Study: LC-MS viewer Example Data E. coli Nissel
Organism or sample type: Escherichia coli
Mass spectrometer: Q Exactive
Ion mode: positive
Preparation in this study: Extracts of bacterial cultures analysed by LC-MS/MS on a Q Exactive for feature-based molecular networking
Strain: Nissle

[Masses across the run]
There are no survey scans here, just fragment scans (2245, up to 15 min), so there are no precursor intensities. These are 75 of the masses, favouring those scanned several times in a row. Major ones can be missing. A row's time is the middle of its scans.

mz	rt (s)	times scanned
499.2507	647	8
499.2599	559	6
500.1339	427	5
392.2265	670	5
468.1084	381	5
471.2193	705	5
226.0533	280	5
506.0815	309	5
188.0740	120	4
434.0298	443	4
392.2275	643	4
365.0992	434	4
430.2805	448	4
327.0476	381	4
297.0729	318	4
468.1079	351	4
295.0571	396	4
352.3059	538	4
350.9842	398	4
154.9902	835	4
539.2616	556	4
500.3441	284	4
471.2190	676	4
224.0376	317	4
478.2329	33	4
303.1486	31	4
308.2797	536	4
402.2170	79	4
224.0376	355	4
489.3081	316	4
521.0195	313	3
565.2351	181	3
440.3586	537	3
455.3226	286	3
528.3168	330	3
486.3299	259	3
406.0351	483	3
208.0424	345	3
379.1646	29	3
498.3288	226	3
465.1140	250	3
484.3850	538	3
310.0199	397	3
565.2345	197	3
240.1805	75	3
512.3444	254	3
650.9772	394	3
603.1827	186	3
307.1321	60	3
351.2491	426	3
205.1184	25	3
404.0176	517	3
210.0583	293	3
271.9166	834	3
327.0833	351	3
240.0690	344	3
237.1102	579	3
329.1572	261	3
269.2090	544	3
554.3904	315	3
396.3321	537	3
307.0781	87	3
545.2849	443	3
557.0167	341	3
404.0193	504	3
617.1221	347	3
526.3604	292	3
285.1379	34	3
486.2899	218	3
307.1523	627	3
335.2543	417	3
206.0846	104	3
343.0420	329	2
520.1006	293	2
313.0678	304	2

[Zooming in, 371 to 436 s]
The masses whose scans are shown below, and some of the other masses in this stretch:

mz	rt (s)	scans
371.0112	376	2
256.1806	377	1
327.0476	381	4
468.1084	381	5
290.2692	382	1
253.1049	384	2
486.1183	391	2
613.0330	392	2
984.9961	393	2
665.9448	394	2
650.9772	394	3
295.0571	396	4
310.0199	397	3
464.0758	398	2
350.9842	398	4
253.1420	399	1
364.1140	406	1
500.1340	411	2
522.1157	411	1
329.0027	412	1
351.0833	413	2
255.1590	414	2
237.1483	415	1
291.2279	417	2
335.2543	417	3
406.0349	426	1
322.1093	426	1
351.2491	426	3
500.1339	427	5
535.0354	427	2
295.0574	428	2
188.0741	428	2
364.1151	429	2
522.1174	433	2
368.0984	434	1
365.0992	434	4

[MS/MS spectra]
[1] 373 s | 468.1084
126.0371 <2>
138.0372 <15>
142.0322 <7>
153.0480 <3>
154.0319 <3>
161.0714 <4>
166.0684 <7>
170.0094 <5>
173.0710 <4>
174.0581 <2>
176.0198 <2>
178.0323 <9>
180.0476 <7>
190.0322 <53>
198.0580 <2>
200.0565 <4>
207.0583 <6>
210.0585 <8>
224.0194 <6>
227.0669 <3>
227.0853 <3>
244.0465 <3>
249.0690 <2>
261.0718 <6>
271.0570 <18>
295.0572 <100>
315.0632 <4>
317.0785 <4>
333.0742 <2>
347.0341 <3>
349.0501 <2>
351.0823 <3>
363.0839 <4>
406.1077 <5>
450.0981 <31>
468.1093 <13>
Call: Likely formula C20H25N3O4S3 ([M+H]+, ion C20H26N3O4S3+). Likely class: Carboxylic acids and derivatives.
Assigned peaks:
  138.0372 C7H8NS+
  142.0322 C6H8NOS+
  166.0684 C9H12NS+
  170.0094 C7H8NS2+
  178.0323 C9H8NOS+
  180.0476 C9H10NOS+
  190.0322 C10H8NOS+
  207.0583 C10H11N2OS+
  210.0585 C10H12NO2S+
  224.0194 C10H10NOS2+
  261.0718 C10H17N2O2S2+
  295.0572 C13H15N2O2S2+
  317.0785 C16H17N2OS2+
  406.1077 C19H24N3OS3+ (loss of CH2O3)
  450.0981 C20H24N3O3S3+ (loss of H2O)
  468.1093 C20H26N3O4S3+ (precursor)

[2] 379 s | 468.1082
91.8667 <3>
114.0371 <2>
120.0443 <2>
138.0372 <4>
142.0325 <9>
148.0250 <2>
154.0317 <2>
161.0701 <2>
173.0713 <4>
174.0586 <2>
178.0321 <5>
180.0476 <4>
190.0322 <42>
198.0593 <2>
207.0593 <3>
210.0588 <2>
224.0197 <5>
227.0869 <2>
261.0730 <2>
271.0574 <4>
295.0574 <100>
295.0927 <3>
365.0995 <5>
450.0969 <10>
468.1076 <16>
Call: Likely formula C20H25N3O4S3 ([M+H]+, ion C20H26N3O4S3+). Likely class: Carboxylic acids and derivatives.
Assigned peaks:
  138.0372 C7H8NS+
  142.0325 C6H8NOS+
  178.0321 C9H8NOS+
  180.0476 C9H10NOS+
  190.0322 C10H8NOS+
  224.0197 C10H10NOS2+
  295.0574 C13H15N2O2S2+
  365.0995 C17H21N2O3S2+
  450.0969 C20H24N3O3S3+ (loss of H2O)
  468.1076 C20H26N3O4S3+ (precursor)
Ranked candidates for C20H25N3O4S3 [M+H]+:
  CC(C)(C1=NC(C(=O)O)CS1)C(O)C1CSC(C2CSC(c3ccccc3O)=N2)N1 (in silico), p=13%
  CC(C1=NC(C)(C(=O)O)CS1)C(O)C1CSC(C2CSC(c3ccccc3O)=N2)N1 (in silico), p=6%
  COC(=O)C1(C)CSC(CC(O)C2CSC(C3CSC(c4ccccc4O)=N3)N2)=N1 (in silico), p=4%
  none of these, p=77%

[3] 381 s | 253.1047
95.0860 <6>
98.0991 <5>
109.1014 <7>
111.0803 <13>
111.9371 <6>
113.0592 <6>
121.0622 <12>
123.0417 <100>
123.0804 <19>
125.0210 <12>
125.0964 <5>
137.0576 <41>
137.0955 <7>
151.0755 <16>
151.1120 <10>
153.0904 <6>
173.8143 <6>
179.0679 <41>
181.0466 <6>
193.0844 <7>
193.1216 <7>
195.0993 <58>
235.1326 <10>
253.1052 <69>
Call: Likely formula C11H18O5 ([M+Na]+, ion C11H18NaO5+).
Assigned peaks:
  95.0860 C7H11+
  109.1014 C8H13+
  111.0803 C7H11O+
  113.0592 C6H9O2+
  121.0622 C6H10NaO+
  123.0417 C5H8NaO2+
  123.0804 C8H11O+
  125.0210 C4H6NaO3+
  125.0964 C8H13O+
  137.0576 C6H10NaO2+
  137.0955 C9H13O+
  151.0755 C9H11O2+
  151.1120 C10H15O+
  153.0904 C9H13O2+
  179.0679 C8H12NaO3+ (loss of C3H6O2)
  181.0466 C7H10NaO4+ (loss of C4H8O)
  193.0844 C9H14NaO3+ (loss of C2H4O2)
  195.0993 C9H16NaO3+ (loss of C2H2O2)
  253.1052 C11H18NaO5+ (precursor)

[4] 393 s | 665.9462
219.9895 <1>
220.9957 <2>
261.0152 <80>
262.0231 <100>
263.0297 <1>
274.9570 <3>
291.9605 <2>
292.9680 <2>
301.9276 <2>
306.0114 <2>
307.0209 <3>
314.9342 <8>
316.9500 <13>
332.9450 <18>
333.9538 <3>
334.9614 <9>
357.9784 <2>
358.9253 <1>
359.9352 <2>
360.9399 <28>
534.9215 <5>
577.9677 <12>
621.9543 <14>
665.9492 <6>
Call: Reads as inorganic or metal-containing ion.

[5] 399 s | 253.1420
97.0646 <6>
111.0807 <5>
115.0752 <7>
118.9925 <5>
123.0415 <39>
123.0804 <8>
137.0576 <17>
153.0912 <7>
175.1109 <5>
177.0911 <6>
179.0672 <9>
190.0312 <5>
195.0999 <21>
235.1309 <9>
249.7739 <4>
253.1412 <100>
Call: Likely formula C12H22O4 ([M+Na]+, ion C12H22NaO4+). A better scan would help confirm this.
Assigned peaks:
  97.0646 C6H9O+
  111.0807 C7H11O+
  115.0752 C6H11O2+
  123.0415 C5H8NaO2+
  123.0804 C8H11O+
  137.0576 C6H10NaO2+
  153.0912 C9H13O2+
  175.1109 C12H15O+
  179.0672 C8H12NaO3+ (loss of C4H10O)
  195.0999 C9H16NaO3+ (loss of C3H6O)
  235.1309 C12H20NaO3+ (loss of H2O)
  253.1412 C12H22NaO4+ (precursor)

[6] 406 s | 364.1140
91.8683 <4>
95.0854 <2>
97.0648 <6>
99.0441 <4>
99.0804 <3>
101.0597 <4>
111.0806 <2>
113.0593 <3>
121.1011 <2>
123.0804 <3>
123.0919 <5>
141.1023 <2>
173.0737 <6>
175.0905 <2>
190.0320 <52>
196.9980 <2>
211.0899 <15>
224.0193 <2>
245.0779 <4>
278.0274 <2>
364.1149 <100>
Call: Likely formula C17H21N3O2S2 ([M+H]+, ion C17H22N3O2S2+).
Assigned peaks:
  95.0854 C7H11+
  97.0648 C6H9O+
  99.0441 C5H7O2+
  99.0804 C6H11O+
  101.0597 C5H9O2+
  113.0593 C6H9O2+
  123.0804 C8H11O+
  123.0919 C7H11N2+
  141.1023 C7H13N2O+
  173.0737 C7H13N2OS+
  175.0905 C7H15N2OS+
  190.0320 C10H8NOS+
  211.0899 C10H15N2OS+
  224.0193 C10H10NOS2+
  245.0779 C10H17N2OS2+
  364.1149 C17H22N3O2S2+ (precursor)

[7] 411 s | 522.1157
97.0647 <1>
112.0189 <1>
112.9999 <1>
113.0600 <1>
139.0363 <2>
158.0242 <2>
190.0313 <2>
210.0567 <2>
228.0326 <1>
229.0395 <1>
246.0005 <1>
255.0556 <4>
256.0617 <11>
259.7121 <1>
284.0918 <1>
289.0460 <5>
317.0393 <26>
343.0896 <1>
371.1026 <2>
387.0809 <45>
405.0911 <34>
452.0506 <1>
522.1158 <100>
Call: Likely formula C21H29N3O5S3 ([M+Na]+, ion C21H29N3NaO5S3+). Likely class: Carboxylic acids and derivatives.
Assigned peaks:
  190.0313 C10H8NOS+
  256.0617 C9H15NNaO4S+
  289.0460 C14H13N2OS2+
  317.0393 C13H14N2NaO2S2+
  387.0809 C17H20N2NaO3S2+
  405.0911 C17H22N2NaO4S2+
  522.1158 C21H29N3NaO5S3+ (precursor)

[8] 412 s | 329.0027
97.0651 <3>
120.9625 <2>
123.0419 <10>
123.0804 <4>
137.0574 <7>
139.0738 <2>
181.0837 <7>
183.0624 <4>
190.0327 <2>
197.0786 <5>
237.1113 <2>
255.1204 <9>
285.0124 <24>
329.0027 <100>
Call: The ion is C13H10N2NaO3S2+. This ion alone may not settle the call.

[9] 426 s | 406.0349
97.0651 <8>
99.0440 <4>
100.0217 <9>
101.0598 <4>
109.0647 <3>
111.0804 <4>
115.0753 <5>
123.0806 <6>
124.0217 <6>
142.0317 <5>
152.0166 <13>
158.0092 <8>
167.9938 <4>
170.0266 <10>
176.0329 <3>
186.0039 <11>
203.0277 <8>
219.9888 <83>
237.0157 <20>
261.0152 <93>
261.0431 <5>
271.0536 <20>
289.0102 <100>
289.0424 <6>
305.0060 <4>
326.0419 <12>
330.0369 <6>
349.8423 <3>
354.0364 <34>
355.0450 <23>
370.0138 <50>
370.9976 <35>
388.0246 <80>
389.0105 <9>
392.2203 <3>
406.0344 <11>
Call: Likely formula C17H15N3O3S3 ([M+H]+, ion C17H16N3O3S3+).
Assigned peaks:
  97.0651 C6H9O+
  99.0440 C5H7O2+
  100.0217 C4H6NS+
  111.0804 C7H11O+
  123.0806 C8H11O+
  124.0217 C6H6NS+
  142.0317 C6H8NOS+
  152.0166 C7H6NOS+
  158.0092 C6H8NS2+
  167.9938 C7H6NS2+
  170.0266 C7H8NO2S+
  186.0039 C7H8NOS2+
  203.0277 C10H7N2OS+
  219.9888 C10H6NOS2+
  237.0157 C10H9N2OS2+
  261.0152 C12H9N2OS2+
  271.0536 C14H11N2O2S+
  289.0102 C13H9N2O2S2+
  289.0424 C17H9N2OS+
  326.0419 C16H12N3OS2+ (loss of CH4O2S)
  330.0369 C15H12N3O2S2+ (loss of C2H4OS)
  354.0364 C17H12N3O2S2+
  355.0450 C17H13N3O2S2+•
  370.0138 C17H12N3OS3+ (loss of 2 H2O)
  370.9976 C17H11N2O2S3+ (loss of H2O + NH3)
  388.0246 C17H14N3O2S3+ (loss of H2O)
  406.0344 C17H16N3O3S3+ (precursor)

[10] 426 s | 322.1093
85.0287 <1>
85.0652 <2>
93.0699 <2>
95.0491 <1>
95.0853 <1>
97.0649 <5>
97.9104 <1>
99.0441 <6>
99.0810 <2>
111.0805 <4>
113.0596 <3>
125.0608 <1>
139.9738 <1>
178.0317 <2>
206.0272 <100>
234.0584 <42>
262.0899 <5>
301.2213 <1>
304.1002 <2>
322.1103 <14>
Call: Small ions: 99.0441 C5H7O2+, 97.0649 C6H9O+.

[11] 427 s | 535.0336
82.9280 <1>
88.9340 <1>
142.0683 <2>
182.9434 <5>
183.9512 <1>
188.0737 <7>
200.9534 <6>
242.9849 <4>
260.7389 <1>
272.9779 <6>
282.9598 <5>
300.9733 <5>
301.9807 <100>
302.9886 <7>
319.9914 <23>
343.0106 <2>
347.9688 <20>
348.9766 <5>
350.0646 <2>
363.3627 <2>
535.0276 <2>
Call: Reads as inorganic or metal-containing ion.

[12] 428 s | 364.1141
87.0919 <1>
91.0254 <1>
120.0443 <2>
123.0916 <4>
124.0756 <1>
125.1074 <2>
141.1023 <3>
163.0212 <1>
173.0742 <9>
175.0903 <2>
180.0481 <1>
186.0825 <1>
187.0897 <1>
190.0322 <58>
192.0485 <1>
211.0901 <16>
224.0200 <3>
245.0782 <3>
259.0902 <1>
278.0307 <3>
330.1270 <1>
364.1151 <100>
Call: Likely formula C17H21N3O2S2 ([M+H]+, ion C17H22N3O2S2+).
Assigned peaks:
  123.0916 C7H11N2+
  141.1023 C7H13N2O+
  173.0742 C7H13N2OS+
  190.0322 C10H8NOS+
  211.0901 C10H15N2OS+
  224.0200 C10H10NOS2+
  245.0782 C10H17N2OS2+
  278.0307 C13H12NO2S2+ (loss of C4H10N2)
  364.1151 C17H22N3O2S2+ (precursor)

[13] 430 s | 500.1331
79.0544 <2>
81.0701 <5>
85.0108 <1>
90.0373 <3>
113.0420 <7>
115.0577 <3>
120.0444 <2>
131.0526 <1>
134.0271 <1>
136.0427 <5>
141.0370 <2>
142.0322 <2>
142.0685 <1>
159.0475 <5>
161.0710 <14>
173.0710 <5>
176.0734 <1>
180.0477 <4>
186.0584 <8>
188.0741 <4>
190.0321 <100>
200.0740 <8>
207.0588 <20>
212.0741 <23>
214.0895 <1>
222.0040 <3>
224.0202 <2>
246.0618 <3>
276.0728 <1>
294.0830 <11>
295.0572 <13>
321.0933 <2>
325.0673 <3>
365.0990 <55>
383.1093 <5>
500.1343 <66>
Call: Likely formula C21H29N3O5S3 ([M+H]+, ion C21H30N3O5S3+).
Assigned peaks:
  81.0701 C6H9+
  113.0420 C6H9S+
  136.0427 C4H10NO2S+
  159.0475 C7H11O2S+
  161.0710 C9H9N2O+
  173.0710 C10H9N2O+
  180.0477 C9H10NOS+
  186.0584 C8H12NO2S+
  190.0321 C10H8NOS+
  200.0740 C9H14NO2S+
  207.0588 C10H11N2OS+
  212.0741 C10H14NO2S+
  294.0830 C11H20NO4S2+
  295.0572 C13H15N2O2S2+
  365.0990 C17H21N2O3S2+
  383.1093 C17H23N2O4S2+
  500.1343 C21H30N3O5S3+ (precursor)

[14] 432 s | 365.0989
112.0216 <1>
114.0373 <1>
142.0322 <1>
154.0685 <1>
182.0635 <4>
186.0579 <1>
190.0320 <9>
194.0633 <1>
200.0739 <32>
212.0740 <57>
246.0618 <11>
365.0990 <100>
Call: Tentative composition C17H21N2O3S2+.
Assigned peaks:
  182.0635 C9H12NOS+
  190.0320 C10H8NOS+
  200.0739 C9H14NO2S+
  212.0740 C10H14NO2S+
  246.0618 C10H16NO2S2+
  365.0990 C17H21N2O3S2+ (precursor)

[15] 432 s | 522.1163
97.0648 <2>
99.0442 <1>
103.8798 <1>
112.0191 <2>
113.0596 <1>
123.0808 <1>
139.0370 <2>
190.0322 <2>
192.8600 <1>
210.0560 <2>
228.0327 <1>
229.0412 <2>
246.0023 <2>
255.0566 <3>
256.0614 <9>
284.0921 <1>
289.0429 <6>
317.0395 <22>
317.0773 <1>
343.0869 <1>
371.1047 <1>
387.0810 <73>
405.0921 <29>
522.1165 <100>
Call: Likely formula C21H29N3O5S3 ([M+Na]+, ion C21H29N3NaO5S3+). Likely class: Carboxylic acids and derivatives.
Assigned peaks:
  255.0566 C12H12N2NaOS+
  289.0429 C12H14N2NaOS2+
  317.0395 C13H14N2NaO2S2+
  387.0810 C17H20N2NaO3S2+
  405.0921 C17H22N2NaO4S2+
  522.1165 C21H29N3NaO5S3+ (precursor)

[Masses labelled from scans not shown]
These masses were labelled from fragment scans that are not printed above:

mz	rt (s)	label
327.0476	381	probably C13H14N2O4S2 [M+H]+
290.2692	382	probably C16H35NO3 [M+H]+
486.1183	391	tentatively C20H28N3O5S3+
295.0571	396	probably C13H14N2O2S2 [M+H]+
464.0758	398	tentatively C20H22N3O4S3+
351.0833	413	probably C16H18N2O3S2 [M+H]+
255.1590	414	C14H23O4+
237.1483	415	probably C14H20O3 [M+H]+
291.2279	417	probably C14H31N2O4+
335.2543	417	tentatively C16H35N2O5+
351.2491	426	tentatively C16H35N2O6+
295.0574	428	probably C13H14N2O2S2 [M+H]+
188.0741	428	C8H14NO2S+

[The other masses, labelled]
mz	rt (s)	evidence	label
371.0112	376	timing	probably [M+2Na-H]+ of the molecule that gives 327.0476 (C13H14N2O4S2)
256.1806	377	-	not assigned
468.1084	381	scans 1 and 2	probably C20H25N3O4S3 [M+H]+
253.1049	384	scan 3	probably C11H18O5 [M+Na]+
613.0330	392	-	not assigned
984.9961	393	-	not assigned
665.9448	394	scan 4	probably an inorganic or metal-containing ion
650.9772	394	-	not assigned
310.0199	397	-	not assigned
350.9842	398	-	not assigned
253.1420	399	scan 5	probably C12H22O4 [M+Na]+
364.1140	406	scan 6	probably C17H21N3O2S2 [M+H]+
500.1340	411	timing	probably [M+H]+ of the molecule that gives 522.1157 (C21H29N3O5S3)
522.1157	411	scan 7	probably C21H29N3O5S3 [M+Na]+
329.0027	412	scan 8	probably C13H10N2NaO3S2+
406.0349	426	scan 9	probably C17H15N3O3S3 [M+H]+
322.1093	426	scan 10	not assigned
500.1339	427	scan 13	probably C21H29N3O5S3 [M+H]+
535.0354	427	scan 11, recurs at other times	probably an inorganic or metal-containing ion (perhaps background, or a peak's tail)
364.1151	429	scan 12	probably C17H21N3O2S2 [M+H]+
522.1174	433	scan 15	probably C21H29N3O5S3 [M+Na]+
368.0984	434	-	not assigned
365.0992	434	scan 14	tentatively C17H21N2O3S2+

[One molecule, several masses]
- At 381 s, 2 masses probably come from one molecule, C13H14N2O4S2: 327.0476 [M+H]+ and 371.0112 [M+2Na-H]+.
- At 411 s, 2 masses probably come from one molecule, C21H29N3O5S3: 522.1157 [M+Na]+ and 500.1340 [M+H]+.